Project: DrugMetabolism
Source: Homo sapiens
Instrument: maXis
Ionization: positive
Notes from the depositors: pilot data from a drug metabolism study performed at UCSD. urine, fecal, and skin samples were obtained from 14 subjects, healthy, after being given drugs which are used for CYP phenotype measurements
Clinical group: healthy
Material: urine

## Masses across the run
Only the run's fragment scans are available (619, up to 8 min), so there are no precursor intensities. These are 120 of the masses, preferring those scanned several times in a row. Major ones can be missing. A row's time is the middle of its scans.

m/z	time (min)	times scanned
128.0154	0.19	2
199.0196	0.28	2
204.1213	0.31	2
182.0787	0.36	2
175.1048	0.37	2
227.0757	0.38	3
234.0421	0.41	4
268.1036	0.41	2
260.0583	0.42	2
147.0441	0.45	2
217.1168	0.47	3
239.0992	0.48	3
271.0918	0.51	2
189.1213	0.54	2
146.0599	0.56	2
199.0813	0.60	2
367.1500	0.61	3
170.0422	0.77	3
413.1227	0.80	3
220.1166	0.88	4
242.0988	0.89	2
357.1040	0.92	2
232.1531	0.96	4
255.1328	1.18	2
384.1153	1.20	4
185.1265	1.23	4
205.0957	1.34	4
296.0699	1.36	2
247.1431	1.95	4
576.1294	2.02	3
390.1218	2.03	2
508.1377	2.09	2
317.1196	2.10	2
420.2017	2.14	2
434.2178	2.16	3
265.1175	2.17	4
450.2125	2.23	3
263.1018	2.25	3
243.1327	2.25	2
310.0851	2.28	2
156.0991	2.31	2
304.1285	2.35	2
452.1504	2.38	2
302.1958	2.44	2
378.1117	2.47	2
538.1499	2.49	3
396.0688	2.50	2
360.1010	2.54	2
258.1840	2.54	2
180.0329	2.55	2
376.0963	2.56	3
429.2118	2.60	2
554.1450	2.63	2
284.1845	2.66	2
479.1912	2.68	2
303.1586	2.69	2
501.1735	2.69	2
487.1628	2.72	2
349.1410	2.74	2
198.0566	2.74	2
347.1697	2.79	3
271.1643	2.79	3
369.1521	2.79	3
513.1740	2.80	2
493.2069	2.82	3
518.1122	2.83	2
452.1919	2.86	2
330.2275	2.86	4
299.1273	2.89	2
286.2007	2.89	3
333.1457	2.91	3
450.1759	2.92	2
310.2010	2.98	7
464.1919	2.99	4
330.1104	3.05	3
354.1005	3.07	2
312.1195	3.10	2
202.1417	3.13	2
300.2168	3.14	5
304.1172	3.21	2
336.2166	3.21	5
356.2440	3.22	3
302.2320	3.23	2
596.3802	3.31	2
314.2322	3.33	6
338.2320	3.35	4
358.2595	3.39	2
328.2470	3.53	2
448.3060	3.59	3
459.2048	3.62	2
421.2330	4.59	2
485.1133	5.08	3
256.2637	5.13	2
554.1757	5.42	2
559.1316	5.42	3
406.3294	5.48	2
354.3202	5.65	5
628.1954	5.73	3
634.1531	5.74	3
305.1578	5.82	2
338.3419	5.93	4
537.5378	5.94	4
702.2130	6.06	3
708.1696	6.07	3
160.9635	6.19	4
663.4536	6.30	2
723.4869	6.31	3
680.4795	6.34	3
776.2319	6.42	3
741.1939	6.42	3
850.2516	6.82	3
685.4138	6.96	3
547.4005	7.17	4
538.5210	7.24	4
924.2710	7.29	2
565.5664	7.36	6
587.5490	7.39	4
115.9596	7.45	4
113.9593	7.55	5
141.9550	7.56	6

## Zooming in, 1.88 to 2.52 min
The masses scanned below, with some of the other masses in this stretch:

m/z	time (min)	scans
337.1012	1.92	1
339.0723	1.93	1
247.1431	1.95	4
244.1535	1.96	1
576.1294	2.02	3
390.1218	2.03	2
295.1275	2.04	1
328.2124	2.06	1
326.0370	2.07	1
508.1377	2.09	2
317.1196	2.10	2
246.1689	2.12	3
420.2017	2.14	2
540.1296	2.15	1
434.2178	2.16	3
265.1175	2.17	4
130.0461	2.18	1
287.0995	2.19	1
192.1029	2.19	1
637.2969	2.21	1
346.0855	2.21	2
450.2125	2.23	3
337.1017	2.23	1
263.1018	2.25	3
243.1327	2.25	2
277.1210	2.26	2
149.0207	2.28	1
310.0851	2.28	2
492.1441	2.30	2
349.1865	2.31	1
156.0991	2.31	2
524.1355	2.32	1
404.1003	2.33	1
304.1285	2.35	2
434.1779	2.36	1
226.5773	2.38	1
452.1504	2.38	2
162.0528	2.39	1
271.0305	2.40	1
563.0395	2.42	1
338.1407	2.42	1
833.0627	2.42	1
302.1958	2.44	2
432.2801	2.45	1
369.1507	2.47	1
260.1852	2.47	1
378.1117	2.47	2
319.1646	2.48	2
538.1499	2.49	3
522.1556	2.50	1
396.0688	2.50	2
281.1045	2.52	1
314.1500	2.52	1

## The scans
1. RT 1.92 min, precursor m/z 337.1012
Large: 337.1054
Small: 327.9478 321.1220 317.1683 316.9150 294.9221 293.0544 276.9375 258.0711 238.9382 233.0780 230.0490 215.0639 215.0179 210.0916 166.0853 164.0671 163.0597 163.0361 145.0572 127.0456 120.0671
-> [M+Na]+ of C18H18O5, probably Diethylene glycol dibenzoate, O=C(OCCOCCOC(=O)c1ccccc1)c1ccccc1. This ion alone may not settle the call.
Peak assignments: 337.1054 C18H18NaO5+ (precursor) | 163.0597 C6H11O5+ | 163.0361 C7H8NaO3+

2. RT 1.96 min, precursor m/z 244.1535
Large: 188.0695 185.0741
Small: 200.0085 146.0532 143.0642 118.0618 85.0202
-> Ion formula C12H22NO4+; adduct and structure open. This scan alone may not settle the call. Much of the strong signal is not assigned to this ion.

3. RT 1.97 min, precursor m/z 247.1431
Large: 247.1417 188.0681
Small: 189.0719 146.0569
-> Ion formula probably C14H19N2O2+. This scan alone may not settle the call.
Peak assignments: 247.1417 C14H19N2O2+ (precursor) | 188.0681 C11H10NO2+ loss of C3H9N

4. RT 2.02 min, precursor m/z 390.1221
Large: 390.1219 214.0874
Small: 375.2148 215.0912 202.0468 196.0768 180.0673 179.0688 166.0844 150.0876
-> Ion C16H24NO8S+, likely [M]+ of C16H24NO8S; structure open. This scan alone may not settle the call.
Peak assignments: 390.1219 C16H24NO8S+ (precursor) | 214.0874 C10H16NO2S+ | 180.0673 C6H14NO3S+ | 179.0688 C10H11O3+ | 166.0844 C9H12NO2+
Possible structures for C16H24NO8S [M]+ (probability): COc1cc(C=CC(=O)OCC[N+](C)(C)C)cc(OC)c1OS(=O)(=O)O (in silico) 12% | other 88%

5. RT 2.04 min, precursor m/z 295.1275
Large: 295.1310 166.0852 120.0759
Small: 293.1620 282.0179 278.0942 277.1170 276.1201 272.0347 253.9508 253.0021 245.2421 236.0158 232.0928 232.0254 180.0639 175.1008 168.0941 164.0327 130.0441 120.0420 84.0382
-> [M+H]+ of C14H18N2O5; best candidate, uncertain: Glutamylphenylalanine, NC(CCC(=O)NC(Cc1ccccc1)C(=O)O)C(=O)O. Class: Carboxylic acids and derivatives.
Peak assignments: 295.1310 C14H19N2O5+ (precursor) | 277.1170 C14H17N2O4+ loss of H2O | 180.0639 C9H10NO3+ | 166.0852 C9H12NO2+ | 164.0327 C8H6NO3+
Possible structures for C14H18N2O5 [M+H]+ (probability): Glutamylphenylalanine, NC(CCC(=O)NC(Cc1ccccc1)C(=O)O)C(=O)O 58% | other 42%

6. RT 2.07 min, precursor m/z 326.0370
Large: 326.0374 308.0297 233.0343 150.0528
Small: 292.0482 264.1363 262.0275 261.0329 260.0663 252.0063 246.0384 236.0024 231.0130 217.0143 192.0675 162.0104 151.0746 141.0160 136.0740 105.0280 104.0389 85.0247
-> [M+H]+ of C11H11N5O3S2, probably Urothion, CSc1c(C(O)CO)sc2nc3nc(N)[nH]c(=O)c3nc12.
Peak assignments: 326.0374 C11H12N5O3S2+ (precursor) | 292.0482 C11H10N5O3S+ loss of H2S | 162.0104 C7H4N3S+ | 136.0740 C8H10NO+ | 105.0280 C2H5N2O3+
Possible structures for C11H11N5O3S2 [M+H]+ (probability): Urothion, CSc1c(C(O)CO)sc2nc3nc(N)[nH]c(=O)c3nc12 82% | other 18%

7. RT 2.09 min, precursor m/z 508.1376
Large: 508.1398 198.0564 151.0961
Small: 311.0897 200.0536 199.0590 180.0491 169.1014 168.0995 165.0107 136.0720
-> Ion formula probably C22H26N3O9S+.
Peak assignments: 508.1398 C22H26N3O9S+ (precursor) | 198.0564 C9H12NO2S+ | 180.0491 C5H10NO6+ | 168.0995 C9H14NO2+ | 165.0107 C7H5N2OS+ | 151.0961 C6H15O4+ | 136.0720 C3H10N3O3+
Possible structures for C22H25N3O9S [M+H]+ (probability): COc1c(C)cnc(CS(=O)c2nc3ccc(OC4OC(C(=O)O)C(O)C(O)C4O)cc3[nH]2)c1C (in silico) 14% | other 86%

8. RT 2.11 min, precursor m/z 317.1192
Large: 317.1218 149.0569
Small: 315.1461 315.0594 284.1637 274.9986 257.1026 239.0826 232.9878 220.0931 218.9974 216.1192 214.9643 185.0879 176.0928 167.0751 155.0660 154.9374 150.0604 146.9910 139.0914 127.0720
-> Ion formula probably C14H21O8+. This scan alone may not settle the call.

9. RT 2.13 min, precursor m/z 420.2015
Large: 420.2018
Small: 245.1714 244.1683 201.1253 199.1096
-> Tentatively O=C(O)C1OC(Oc2ccc3c(c2)C24CCCCC2C(C3)NCC4)C(O)C(O)C1O or a related isomer (C22H29NO7, [M+H]+). Class: Morphinans.
Peak assignments: 420.2018 C22H30NO7+ (precursor) | 244.1683 C16H22NO+ | 201.1253 C14H17O+ | 199.1096 C14H15O+

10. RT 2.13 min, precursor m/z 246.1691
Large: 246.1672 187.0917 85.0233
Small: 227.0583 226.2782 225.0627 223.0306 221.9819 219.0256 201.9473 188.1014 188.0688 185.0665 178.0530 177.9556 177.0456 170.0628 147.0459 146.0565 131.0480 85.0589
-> Ion formula probably C12H24NO4+.

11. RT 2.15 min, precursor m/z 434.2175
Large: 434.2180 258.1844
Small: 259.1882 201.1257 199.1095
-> Tentatively dextrorphan O-glucuronide, CN1CCC23CCCCC2C1Cc1ccc(OC2OC(C(=O)O)C(O)C(O)C2O)cc13 or a related isomer (C23H31NO7, [M+H]+). Class: Morphinans.
Peak assignments: 434.2180 C23H32NO7+ (precursor) | 258.1844 C17H24NO+ | 201.1257 C14H17O+ | 199.1095 C14H15O+

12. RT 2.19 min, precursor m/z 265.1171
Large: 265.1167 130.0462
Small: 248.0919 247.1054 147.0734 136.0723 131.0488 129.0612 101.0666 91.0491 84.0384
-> Phenylacetylglutamine, NC(=O)CCC(NC(=O)Cc1ccccc1)C(=O)O; C13H16N2O4, [M+H]+. No standard was run. Much of the strong signal is not assigned to this ion.

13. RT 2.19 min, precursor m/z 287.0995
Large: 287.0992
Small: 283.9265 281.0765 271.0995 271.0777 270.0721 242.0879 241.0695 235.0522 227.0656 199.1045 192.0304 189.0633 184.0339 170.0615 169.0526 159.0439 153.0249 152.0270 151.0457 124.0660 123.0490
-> Appears at about the same time as scan 12, and together they fit one molecule, C13H16N2O4, as [M+H]+ there and [M+Na]+ here. [M+Na]+ of C13H16N2O4; probably Phenylacetylglutamine, NC(=O)CCC(NC(=O)Cc1ccccc1)C(=O)O or a near isomer.
Peak assignments: 287.0992 C13H16N2NaO4+ (precursor) | 270.0721 C13H13NNaO4+ loss of NH3 | 227.0656 C12H12NaO3+ loss of CH4N2O | 159.0439 C10H7O2+ | 153.0249 C4H6N2NaO3+ | 151.0457 C5H8N2NaO2+
Possible structures for C13H16N2O4 [M+Na]+ (probability): Phenylacetylglutamine, NC(=O)CCC(NC(=O)Cc1ccccc1)C(=O)O 34% | other 66%

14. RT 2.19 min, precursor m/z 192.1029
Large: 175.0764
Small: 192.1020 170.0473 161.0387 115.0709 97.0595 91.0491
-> Ion formula probably C8H18NO2S+.
Peak assignments: 175.0764 C8H15O2S+ loss of NH3

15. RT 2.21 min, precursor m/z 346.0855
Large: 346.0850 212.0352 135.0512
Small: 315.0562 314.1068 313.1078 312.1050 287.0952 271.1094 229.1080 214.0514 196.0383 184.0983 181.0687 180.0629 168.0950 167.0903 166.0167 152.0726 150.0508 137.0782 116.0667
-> Ion C16H16N3O4S+, likely [M+H]+ of C16H15N3O4S; structure open. Class: Benzimidazoles. This scan alone may not settle the call.
Peak assignments: 346.0850 C16H16N3O4S+ (precursor) | 271.1094 C15H15N2O3+ loss of CHNOS | 214.0514 C9H12NO3S+ | 181.0687 C10H13OS+ | 180.0629 C9H10NO3+ | 166.0167 C4H8NO4S+ | 150.0508 C3H8N3O4+
Possible structures for C16H15N3O4S [M+H]+ (probability): COc1c(C(=O)O)cnc(CSc2nc3ccc(O)cc3[nH]2)c1C (in silico) 17% | other 83%

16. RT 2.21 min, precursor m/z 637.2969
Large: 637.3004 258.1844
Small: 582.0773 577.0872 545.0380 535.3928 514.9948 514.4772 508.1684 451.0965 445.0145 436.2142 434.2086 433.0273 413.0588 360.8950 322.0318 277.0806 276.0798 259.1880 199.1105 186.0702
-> Ion C31H45N2O12+, likely [M+H]+ of C31H44N2O12; structure open. Class: Morphinans. This scan alone may not settle the call.
Peak assignments: 637.3004 C31H45N2O12+ (precursor) | 451.0965 C19H19N2O11+ | 436.2142 C19H34NO10+ | 277.0806 C13H13N2O5+ | 258.1844 C17H24NO+ | 199.1105 C14H15O+

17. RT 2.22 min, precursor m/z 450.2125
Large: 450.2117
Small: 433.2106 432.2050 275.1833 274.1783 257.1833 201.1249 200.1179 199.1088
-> Ion C23H32NO8+, likely [M+H]+ of C23H31NO8; structure open.
Peak assignments: 450.2117 C23H32NO8+ (precursor) | 274.1783 C17H24NO2+ | 201.1249 C14H17O+ | 199.1088 C14H15O+
Possible structures for C23H31NO8 [M+H]+ (probability): C[N+]1([O-])CCC23CCCCC2C1Cc1ccc(OC2OC(C(=O)O)C(O)C(O)C2O)cc13 (in silico) 11% | CN1CCC23CCCCC2C1C(O)c1ccc(OC2OC(C(=O)O)C(O)C(O)C2O)cc13 11% | other 78%

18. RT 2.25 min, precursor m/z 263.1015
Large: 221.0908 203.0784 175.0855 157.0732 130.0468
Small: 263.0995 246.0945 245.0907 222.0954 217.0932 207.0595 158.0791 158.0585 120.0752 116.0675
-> Ion C13H15N2O4+, likely [M+H]+ of C13H14N2O4; structure open.
Peak assignments: 263.0995 C13H15N2O4+ (precursor) | 245.0907 C13H13N2O3+ loss of H2O | 221.0908 C11H13N2O3+ loss of C2H2O | 175.0855 C10H11N2O+ loss of C3H4O3 | 158.0585 C10H8NO+

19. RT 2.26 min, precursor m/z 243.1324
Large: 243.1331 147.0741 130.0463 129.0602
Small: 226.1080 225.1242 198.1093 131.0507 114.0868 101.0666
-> Ion C11H19N2O4+, likely [M+H]+ of C11H18N2O4; structure open. Much of the strong signal is not assigned to this ion.

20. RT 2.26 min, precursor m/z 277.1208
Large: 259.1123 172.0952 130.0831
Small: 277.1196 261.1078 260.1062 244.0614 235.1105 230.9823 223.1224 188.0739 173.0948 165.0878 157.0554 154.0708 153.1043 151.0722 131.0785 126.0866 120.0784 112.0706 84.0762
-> Ion formula probably C11H21N2O4S+.
Peak assignments: 277.1196 C11H21N2O4S+ (precursor) | 259.1123 C11H19N2O3S+ loss of H2O | 235.1105 C9H19N2O3S+ loss of C2H2O | 188.0739 C8H14NO2S+ loss of C3H7NO2 | 172.0952 C8H14NO3+ | 165.0878 C5H13N2O4+ | 151.0722 C4H11N2O4+

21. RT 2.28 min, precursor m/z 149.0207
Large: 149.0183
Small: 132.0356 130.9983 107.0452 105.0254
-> Ion formula probably C3H5N2O5+. This scan alone may not settle the call.

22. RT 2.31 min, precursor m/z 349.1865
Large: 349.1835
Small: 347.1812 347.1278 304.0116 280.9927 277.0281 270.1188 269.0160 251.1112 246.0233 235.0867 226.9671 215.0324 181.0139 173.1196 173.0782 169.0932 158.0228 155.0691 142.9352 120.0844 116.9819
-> Ion formula probably C14H30NaO8+. This ion alone may not settle the call.

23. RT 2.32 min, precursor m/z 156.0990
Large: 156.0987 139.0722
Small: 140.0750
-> Mass differences fit NH3 to 139.0722. Ranked ion formulas (unconfirmed): C6H15NNaO2+ 0.17.

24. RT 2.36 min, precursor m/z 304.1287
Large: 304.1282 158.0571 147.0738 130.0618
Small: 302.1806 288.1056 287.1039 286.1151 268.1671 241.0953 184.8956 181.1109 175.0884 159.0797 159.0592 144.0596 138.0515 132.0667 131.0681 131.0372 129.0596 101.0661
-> [M+H]+ of C15H17N3O4; best candidate, uncertain: indol-3-ylacetylglutamine, NC(=O)CCC(NC(=O)Cc1c[nH]c2ccccc12)C(=O)O. Class: Carboxylic acids and derivatives.
Peak assignments: 304.1282 C15H18N3O4+ (precursor) | 287.1039 C15H15N2O4+ loss of NH3 | 286.1151 C15H16N3O3+ loss of H2O | 241.0953 C14H13N2O2+ loss of CH5NO2 | 159.0797 C11H11O+
Possible structures for C15H17N3O4 [M+H]+ (probability): indol-3-ylacetylglutamine, NC(=O)CCC(NC(=O)Cc1c[nH]c2ccccc12)C(=O)O 63% | NC(=O)CCC(NC(=O)Cc1cc2ccccc2[nH]1)C(=O)O 5% | other 32%

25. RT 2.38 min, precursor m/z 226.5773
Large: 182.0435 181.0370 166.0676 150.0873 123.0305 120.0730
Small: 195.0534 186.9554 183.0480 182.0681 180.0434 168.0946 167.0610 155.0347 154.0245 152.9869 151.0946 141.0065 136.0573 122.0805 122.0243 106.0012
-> Not annotated.

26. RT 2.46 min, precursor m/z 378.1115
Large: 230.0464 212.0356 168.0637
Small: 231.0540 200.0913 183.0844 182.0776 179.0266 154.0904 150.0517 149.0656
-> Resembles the [M+H]+ spectrum of 5-hydroxyomeprazole (COc1ccc2[nH]c(S(=O)Cc3ncc(CO)c(OC)c3C)nc2c1, m/z 362.1169); the precursor differs by +O. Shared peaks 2, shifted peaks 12. That gives C17H19N3O5S ([M+H]+). The formula is firmer than the structure.
Peak assignments: 230.0464 C9H12NO4S+ | 212.0356 C9H10NO3S+ | 200.0913 C9H14NO4+ | 182.0776 C4H12N3O5+ | 179.0266 C8H7N2OS+ | 168.0637 C8H10NO3+

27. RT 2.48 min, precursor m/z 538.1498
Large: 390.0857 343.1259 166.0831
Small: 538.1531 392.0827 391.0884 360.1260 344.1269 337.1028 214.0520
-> C23H27N3O10S, [M+H]+, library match (level 2). SMILES COc1ccc2[nH]c(S(=O)Cc3ncc(COC4OC(C(=O)O)C(O)C(O)C4O)c(OC)c3C)nc2c1 Regioisomers cannot be ruled out by MS2.
Peak assignments: 214.0520 C9H12NO3S+

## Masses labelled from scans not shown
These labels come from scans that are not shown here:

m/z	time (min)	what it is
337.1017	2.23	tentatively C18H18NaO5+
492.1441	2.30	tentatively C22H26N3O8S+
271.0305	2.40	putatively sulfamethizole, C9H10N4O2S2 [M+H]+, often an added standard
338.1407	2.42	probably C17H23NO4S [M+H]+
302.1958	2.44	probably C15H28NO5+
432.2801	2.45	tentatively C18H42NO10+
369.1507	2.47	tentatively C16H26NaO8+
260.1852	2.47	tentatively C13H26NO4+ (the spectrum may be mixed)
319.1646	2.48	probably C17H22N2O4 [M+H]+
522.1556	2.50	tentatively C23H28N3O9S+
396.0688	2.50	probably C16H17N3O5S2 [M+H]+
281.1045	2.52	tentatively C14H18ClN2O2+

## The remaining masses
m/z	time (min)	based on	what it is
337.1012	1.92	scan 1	likely Diethylene glycol dibenzoate, C18H18O5 [M+Na]+, usually a lab contaminant
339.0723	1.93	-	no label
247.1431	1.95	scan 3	tentatively C14H19N2O2+
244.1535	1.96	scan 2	probably C12H22NO4+ (the spectrum may be mixed)
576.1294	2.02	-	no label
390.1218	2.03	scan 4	probably C16H24NO8S [M]+
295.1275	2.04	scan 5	tentatively Glutamylphenylalanine, C14H18N2O5 [M+H]+
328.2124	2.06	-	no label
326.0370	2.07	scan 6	likely Urothion, C11H11N5O3S2 [M+H]+
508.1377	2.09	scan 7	tentatively C22H26N3O9S+
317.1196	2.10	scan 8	tentatively C14H21O8+
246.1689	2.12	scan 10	tentatively C12H24NO4+
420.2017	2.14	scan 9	tentatively O=C(O)C1OC(Oc2ccc3c(c2)C24CCCCC2C(C3)NCC4)C(O)C(O)C1O or an isomer, C22H29NO7 [M+H]+
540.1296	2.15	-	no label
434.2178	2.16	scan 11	tentatively dextrorphan O-glucuronide or an isomer, C23H31NO7 [M+H]+
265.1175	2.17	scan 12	likely Phenylacetylglutamine, C13H16N2O4 [M+H]+ (the spectrum may be mixed)
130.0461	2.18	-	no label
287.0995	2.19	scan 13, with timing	probably [M+Na]+ of the molecule that gives 265.1175 (likely Phenylacetylglutamine)
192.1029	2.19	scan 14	tentatively C8H18NO2S+
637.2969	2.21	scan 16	probably C31H44N2O12 [M+H]+
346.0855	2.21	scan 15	probably C16H15N3O4S [M+H]+
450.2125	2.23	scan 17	probably C23H31NO8 [M+H]+
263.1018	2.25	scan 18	probably C13H14N2O4 [M+H]+
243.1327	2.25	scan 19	probably C11H18N2O4 [M+H]+ (the spectrum may be mixed)
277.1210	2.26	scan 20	tentatively C11H21N2O4S+
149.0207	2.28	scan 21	tentatively C3H5N2O5+
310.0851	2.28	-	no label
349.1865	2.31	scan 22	tentatively C14H30NaO8+
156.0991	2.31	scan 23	no label
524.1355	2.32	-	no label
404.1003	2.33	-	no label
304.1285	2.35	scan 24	tentatively indol-3-ylacetylglutamine, C15H17N3O4 [M+H]+
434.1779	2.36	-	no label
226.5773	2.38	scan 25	no label
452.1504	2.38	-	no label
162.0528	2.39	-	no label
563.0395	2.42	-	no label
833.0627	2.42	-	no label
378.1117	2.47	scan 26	probably C17H19N3O5S [M+H]+
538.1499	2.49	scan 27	putatively COc1ccc2[nH]c(S(=O)Cc3ncc(COC4OC(C(=O)O)C(O)C(O)C4O)c(OC)c3C)nc2c1 or an isomer, C23H27N3O10S [M+H]+
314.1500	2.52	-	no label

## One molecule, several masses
- At 2.17 min, 2 masses probably come from one molecule, likely Phenylacetylglutamine (C13H16N2O4): 265.1175 [M+H]+ and 287.0995 [M+Na]+.